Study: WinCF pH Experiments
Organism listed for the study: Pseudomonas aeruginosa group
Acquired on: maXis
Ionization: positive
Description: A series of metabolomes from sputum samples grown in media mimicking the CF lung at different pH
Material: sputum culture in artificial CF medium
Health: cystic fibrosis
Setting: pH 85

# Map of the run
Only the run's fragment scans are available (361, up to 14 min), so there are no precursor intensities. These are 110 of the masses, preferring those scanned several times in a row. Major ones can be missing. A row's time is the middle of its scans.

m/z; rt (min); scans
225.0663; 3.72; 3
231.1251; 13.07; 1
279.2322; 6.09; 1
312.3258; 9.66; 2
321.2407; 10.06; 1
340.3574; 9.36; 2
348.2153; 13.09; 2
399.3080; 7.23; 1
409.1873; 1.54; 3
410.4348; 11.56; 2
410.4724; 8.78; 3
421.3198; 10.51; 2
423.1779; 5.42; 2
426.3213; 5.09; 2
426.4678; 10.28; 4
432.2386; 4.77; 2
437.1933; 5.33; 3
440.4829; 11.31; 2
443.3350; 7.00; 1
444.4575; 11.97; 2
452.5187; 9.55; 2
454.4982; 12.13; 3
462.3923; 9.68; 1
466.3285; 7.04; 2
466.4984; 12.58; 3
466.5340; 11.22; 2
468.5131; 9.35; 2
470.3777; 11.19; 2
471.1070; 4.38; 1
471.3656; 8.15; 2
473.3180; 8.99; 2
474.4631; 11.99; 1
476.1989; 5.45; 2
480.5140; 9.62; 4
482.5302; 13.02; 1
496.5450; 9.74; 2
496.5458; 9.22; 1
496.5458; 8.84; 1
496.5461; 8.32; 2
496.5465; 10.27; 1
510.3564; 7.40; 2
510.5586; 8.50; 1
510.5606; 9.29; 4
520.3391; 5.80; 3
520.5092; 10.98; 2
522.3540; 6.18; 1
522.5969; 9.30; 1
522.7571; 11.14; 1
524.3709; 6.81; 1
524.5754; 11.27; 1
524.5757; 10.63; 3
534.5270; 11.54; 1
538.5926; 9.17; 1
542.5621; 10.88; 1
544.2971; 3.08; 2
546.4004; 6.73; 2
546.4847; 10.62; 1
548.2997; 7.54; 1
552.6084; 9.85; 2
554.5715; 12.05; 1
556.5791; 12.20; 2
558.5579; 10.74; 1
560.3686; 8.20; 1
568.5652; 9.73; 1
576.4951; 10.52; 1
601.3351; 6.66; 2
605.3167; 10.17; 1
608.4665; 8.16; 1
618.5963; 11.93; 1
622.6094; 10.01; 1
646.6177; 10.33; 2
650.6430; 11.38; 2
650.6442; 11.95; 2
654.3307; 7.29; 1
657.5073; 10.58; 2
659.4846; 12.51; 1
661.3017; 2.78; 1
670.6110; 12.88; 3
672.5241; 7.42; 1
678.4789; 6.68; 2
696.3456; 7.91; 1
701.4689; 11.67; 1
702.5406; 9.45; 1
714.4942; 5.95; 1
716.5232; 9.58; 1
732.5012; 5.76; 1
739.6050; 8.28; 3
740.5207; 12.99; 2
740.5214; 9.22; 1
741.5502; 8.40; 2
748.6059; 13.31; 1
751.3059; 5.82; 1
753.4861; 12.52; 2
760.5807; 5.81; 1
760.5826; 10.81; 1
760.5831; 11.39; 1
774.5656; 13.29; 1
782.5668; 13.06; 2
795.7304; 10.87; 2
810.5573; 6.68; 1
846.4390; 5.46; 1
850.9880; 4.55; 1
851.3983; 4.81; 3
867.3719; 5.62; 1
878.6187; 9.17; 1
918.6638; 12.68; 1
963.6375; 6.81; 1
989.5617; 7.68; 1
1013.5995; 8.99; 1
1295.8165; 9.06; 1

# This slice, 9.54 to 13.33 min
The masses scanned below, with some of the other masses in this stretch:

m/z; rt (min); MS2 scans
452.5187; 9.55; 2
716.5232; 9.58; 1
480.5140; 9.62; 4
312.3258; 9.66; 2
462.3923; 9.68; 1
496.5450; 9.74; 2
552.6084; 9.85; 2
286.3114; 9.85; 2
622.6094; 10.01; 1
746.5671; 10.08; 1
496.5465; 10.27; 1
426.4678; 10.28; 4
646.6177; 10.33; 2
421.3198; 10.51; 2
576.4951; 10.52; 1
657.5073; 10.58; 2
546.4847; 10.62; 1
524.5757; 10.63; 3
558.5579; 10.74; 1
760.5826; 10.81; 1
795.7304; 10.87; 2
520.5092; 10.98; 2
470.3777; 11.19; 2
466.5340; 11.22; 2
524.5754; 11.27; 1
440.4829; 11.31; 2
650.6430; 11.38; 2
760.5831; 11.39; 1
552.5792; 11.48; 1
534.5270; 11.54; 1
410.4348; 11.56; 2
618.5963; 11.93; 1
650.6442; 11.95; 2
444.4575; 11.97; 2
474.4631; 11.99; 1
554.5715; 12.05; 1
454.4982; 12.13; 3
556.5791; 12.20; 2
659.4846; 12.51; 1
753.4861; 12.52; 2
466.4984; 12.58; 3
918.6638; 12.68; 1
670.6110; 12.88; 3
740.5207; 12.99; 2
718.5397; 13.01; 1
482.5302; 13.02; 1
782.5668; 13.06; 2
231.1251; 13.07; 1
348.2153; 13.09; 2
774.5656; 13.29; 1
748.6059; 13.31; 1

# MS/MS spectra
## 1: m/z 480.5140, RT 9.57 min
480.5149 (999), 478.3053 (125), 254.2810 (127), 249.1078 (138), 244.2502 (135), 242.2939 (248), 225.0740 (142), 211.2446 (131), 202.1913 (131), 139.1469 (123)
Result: Tentative composition C32H66NO+. This scan alone may not settle the call. Much of the strong signal is not assigned to this ion.

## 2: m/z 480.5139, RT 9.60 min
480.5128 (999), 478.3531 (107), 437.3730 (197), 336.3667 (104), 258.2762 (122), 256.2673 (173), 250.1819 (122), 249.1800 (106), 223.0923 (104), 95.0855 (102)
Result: Tentative composition C32H66NO+. This scan alone may not settle the call.

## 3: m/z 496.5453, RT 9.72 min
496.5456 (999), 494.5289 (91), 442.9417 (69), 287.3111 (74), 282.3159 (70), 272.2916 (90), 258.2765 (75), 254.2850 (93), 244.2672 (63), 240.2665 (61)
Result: Tentative composition C33H70NO+.

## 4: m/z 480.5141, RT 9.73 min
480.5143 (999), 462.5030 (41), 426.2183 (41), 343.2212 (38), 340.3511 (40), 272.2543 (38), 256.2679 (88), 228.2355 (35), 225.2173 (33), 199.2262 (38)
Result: Tentative composition C32H66NO+. This scan alone may not settle the call.

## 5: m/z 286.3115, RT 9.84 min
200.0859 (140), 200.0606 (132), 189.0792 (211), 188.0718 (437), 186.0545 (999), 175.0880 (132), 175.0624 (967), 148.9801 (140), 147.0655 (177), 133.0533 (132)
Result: No formula scored well. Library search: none.

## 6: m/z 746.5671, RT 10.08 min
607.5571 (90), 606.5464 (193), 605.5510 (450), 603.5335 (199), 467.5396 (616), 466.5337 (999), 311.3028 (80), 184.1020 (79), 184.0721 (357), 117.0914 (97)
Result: Tentative composition C41H81NO8P+. Class: Glycerophospholipids.
Peak assignments: m/z 606.5464 C38H72NO4+ | m/z 605.5510 C39H73O4+ | m/z 603.5335 C39H71O4+ | m/z 466.5337 C32H68N+ | m/z 184.0721 C5H15NO4P+ | m/z 117.0914 C6H13O2+

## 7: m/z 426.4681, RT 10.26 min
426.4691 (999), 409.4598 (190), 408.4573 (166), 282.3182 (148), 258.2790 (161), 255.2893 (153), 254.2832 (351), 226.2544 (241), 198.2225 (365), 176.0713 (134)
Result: Tentative composition C28H60NO+.

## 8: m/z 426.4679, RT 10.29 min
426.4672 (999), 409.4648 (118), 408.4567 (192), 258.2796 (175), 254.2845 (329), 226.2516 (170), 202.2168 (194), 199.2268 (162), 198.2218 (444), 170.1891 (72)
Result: Tentative composition C28H60NO+.
Possible structures for C28H59NO [M+H]+ (probability): N,N-di(tetradecyl)hydroxylamine, CCCCCCCCCCCCCCN(O)CCCCCCCCCCCCCC 14% | 1-[butyl(dodecyl)amino]dodecan-3-ol, CCCCCCCCCCCCN(CCCC)CCC(O)CCCCCCCCC 5% | 1-(dodecylamino)hexadecan-2-ol, CCCCCCCCCCCCCCC(O)CNCCCCCCCCCCCC 3% | something else 78%
Peak assignments: m/z 426.4672 precursor | m/z 408.4567 C28H58N+ loss of H2O | m/z 258.2796 C16H36NO+ | m/z 254.2845 C17H36N+ | m/z 226.2516 C15H32N+ | m/z 202.2168 C12H28NO+ | m/z 198.2218 C13H28N+ | m/z 170.1891 C11H24N+

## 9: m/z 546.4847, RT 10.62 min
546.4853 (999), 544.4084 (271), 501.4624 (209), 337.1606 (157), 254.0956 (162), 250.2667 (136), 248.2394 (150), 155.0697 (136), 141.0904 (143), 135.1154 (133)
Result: Tentative composition C33H65NNaO3+. Another ion of the same compound would help confirm this.

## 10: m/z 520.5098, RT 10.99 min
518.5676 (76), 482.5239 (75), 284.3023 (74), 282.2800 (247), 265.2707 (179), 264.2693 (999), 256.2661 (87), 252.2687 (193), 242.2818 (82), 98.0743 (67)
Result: ceramide; Cer 18:1;O2/16:0; C34H67NO3; [M+H-H2O]+. Double-bond positions are not determined.
Peak assignments: m/z 282.2800 C18H36NO+ | m/z 264.2693 C18H34N+ | m/z 252.2687 C17H34N+

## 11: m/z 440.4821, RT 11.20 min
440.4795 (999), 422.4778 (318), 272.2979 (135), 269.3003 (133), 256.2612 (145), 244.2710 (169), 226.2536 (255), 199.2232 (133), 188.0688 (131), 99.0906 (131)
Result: Low-mass fragments fit 99.0906 C5H11N2+. No formula scored well. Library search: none.

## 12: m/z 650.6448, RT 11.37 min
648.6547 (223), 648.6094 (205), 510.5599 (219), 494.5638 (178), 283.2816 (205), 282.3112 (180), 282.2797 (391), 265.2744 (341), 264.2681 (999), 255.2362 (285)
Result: The fragments point to ceramide: Cer 18:1;O2/24:0, C42H83NO3, [M+H]+. Double-bond positions are not determined.
Peak assignments: m/z 510.5599 C34H72NO+ | m/z 494.5638 C34H72N+ | m/z 282.2797 C18H36NO+ | m/z 264.2681 C18H34N+

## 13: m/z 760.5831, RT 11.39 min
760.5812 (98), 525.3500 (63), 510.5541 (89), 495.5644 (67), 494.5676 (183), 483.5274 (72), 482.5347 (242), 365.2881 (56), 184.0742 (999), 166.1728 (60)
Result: [M+H]+ of PC 34:1, C42H82NO8P (rule-based lipid annotation).
Peak assignments: m/z 760.5812 precursor | m/z 494.5676 C34H72N+ | m/z 184.0742 C5H15NO4P+

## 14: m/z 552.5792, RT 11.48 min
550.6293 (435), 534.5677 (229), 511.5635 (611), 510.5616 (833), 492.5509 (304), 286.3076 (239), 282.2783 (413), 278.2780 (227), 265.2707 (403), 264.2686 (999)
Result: Mass differences fit H2O to 534.5677. No formula scored well. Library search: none.

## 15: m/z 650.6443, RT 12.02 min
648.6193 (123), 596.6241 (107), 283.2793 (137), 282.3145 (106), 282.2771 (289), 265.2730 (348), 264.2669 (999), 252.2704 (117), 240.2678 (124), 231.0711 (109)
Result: Fragments are those of a ceramide. Mass fits Cer 18:1;O2/24:0, C42H83NO3, as [M+H]+. Double-bond positions are not determined.
Peak assignments: m/z 282.3145 C19H40N+ | m/z 282.2771 C18H36NO+ | m/z 264.2669 C18H34N+ | m/z 240.2678 C16H34N+

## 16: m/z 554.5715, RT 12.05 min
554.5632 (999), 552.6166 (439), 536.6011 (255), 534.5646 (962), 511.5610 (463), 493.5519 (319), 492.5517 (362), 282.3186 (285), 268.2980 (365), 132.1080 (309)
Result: Mass differences fit HF to 534.5646. No formula scored well. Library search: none.

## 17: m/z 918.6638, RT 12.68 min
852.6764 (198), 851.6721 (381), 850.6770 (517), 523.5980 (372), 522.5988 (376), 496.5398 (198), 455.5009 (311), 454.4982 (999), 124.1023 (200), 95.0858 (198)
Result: Low-mass fragments fit 95.0858 C7H11+. No formula scored well. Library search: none.

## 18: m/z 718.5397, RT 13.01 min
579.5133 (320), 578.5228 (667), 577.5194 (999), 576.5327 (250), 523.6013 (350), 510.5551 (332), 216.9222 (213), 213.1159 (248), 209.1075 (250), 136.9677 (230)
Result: PE 34:1, C39H76NO8P, [M+H]+; phosphatidylethanolamine by its class-specific fragments.
Peak assignments: m/z 578.5228 C33H73NO4P+ | m/z 577.5194 C37H69O4+ | m/z 576.5327 C37H70NO3+ | m/z 213.1159 C14H15NO+•

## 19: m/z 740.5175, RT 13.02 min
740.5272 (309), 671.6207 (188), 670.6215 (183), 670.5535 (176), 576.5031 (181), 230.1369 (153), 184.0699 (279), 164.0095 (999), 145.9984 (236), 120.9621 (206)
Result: Comes out with scan 18, and the two masses fit one molecule, C39H76NO8P, as [M+H]+ there and [M+Na]+ here. A weak lead: PE 34:1, C39H76NO8P, [M+Na]+. Another ion of the same compound would help confirm this.
Peak assignments: m/z 740.5272 precursor | m/z 145.9984 C2H6NNaO3P+

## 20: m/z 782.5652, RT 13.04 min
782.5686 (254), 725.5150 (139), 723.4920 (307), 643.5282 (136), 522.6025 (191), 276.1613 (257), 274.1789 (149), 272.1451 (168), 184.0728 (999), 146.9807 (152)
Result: Probably PC 36:4, C44H80NO8P, as [M+H]+. This scan alone may not settle the call.
Peak assignments: m/z 782.5686 precursor | m/z 723.4920 C41H72O8P+ loss of C3H9N | m/z 643.5282 C41H71O5+ | m/z 274.1789 C17H24NO2+ | m/z 184.0728 C5H15NO4P+

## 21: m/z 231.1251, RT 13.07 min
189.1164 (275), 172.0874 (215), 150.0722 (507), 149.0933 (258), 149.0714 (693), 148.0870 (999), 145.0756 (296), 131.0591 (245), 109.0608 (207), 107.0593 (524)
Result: Tentative composition C12H15N4O+. The call may need more than this one scan.

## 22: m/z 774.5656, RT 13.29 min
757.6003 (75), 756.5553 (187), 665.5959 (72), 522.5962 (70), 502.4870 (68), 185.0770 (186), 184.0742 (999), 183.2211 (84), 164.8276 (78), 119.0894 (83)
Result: A weak lead: PC 34:2;O, C42H80NO9P, [M+H]+.
Peak assignments: m/z 756.5553 C42H79NO8P+ loss of H2O | m/z 522.5962 C36H76N+

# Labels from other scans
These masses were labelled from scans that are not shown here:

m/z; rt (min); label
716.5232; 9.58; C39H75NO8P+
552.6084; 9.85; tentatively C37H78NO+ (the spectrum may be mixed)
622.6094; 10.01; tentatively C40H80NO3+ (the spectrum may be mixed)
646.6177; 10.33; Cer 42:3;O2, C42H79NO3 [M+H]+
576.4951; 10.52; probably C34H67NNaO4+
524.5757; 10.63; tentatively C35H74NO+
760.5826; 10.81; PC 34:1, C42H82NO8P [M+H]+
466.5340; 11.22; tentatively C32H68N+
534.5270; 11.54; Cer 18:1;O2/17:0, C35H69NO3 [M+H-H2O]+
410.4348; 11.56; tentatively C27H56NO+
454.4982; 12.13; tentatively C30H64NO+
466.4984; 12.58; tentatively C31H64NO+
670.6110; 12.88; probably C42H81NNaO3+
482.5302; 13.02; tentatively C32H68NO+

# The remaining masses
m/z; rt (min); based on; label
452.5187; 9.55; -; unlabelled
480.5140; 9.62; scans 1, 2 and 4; tentatively C32H66NO+ (the spectrum may be mixed)
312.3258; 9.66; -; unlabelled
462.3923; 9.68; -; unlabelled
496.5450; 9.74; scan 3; tentatively C33H70NO+
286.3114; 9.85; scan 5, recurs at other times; unlabelled (perhaps background, or a peak's tail)
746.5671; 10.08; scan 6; tentatively C41H81NO8P+
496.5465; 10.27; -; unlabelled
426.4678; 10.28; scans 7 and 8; tentatively C28H60NO+
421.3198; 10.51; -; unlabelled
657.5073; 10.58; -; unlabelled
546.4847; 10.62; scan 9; tentatively C33H65NNaO3+
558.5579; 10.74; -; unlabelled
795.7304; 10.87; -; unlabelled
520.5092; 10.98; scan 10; Cer 18:1;O2/16:0, C34H67NO3 [M+H-H2O]+
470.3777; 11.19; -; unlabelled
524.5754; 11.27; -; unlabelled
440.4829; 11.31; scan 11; unlabelled
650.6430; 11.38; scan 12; Cer 18:1;O2/24:0, C42H83NO3 [M+H]+
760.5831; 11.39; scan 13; PC 34:1, C42H82NO8P [M+H]+
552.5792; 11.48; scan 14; unlabelled
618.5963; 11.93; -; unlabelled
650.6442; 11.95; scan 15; Cer 18:1;O2/24:0, C42H83NO3 [M+H]+
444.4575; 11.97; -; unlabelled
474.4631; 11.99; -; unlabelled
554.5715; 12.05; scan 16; unlabelled
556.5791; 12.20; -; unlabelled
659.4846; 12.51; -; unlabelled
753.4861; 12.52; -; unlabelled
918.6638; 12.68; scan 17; unlabelled
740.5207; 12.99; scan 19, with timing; probably [M+Na]+ of the molecule that gives 718.5397 (PE 34:1)
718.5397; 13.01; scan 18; PE 34:1, C39H76NO8P [M+H]+
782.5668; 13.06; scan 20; likely PC 36:4, C44H80NO8P [M+H]+
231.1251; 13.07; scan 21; tentatively C12H15N4O+
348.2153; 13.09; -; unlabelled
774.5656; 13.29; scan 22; tentatively PC 34:2;O, C42H80NO9P [M+H]+
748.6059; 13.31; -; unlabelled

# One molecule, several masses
- At 13.01 min, 2 masses probably come from one molecule, PE 34:1 (C39H76NO8P): 718.5397 [M+H]+ and 740.5207 [M+Na]+.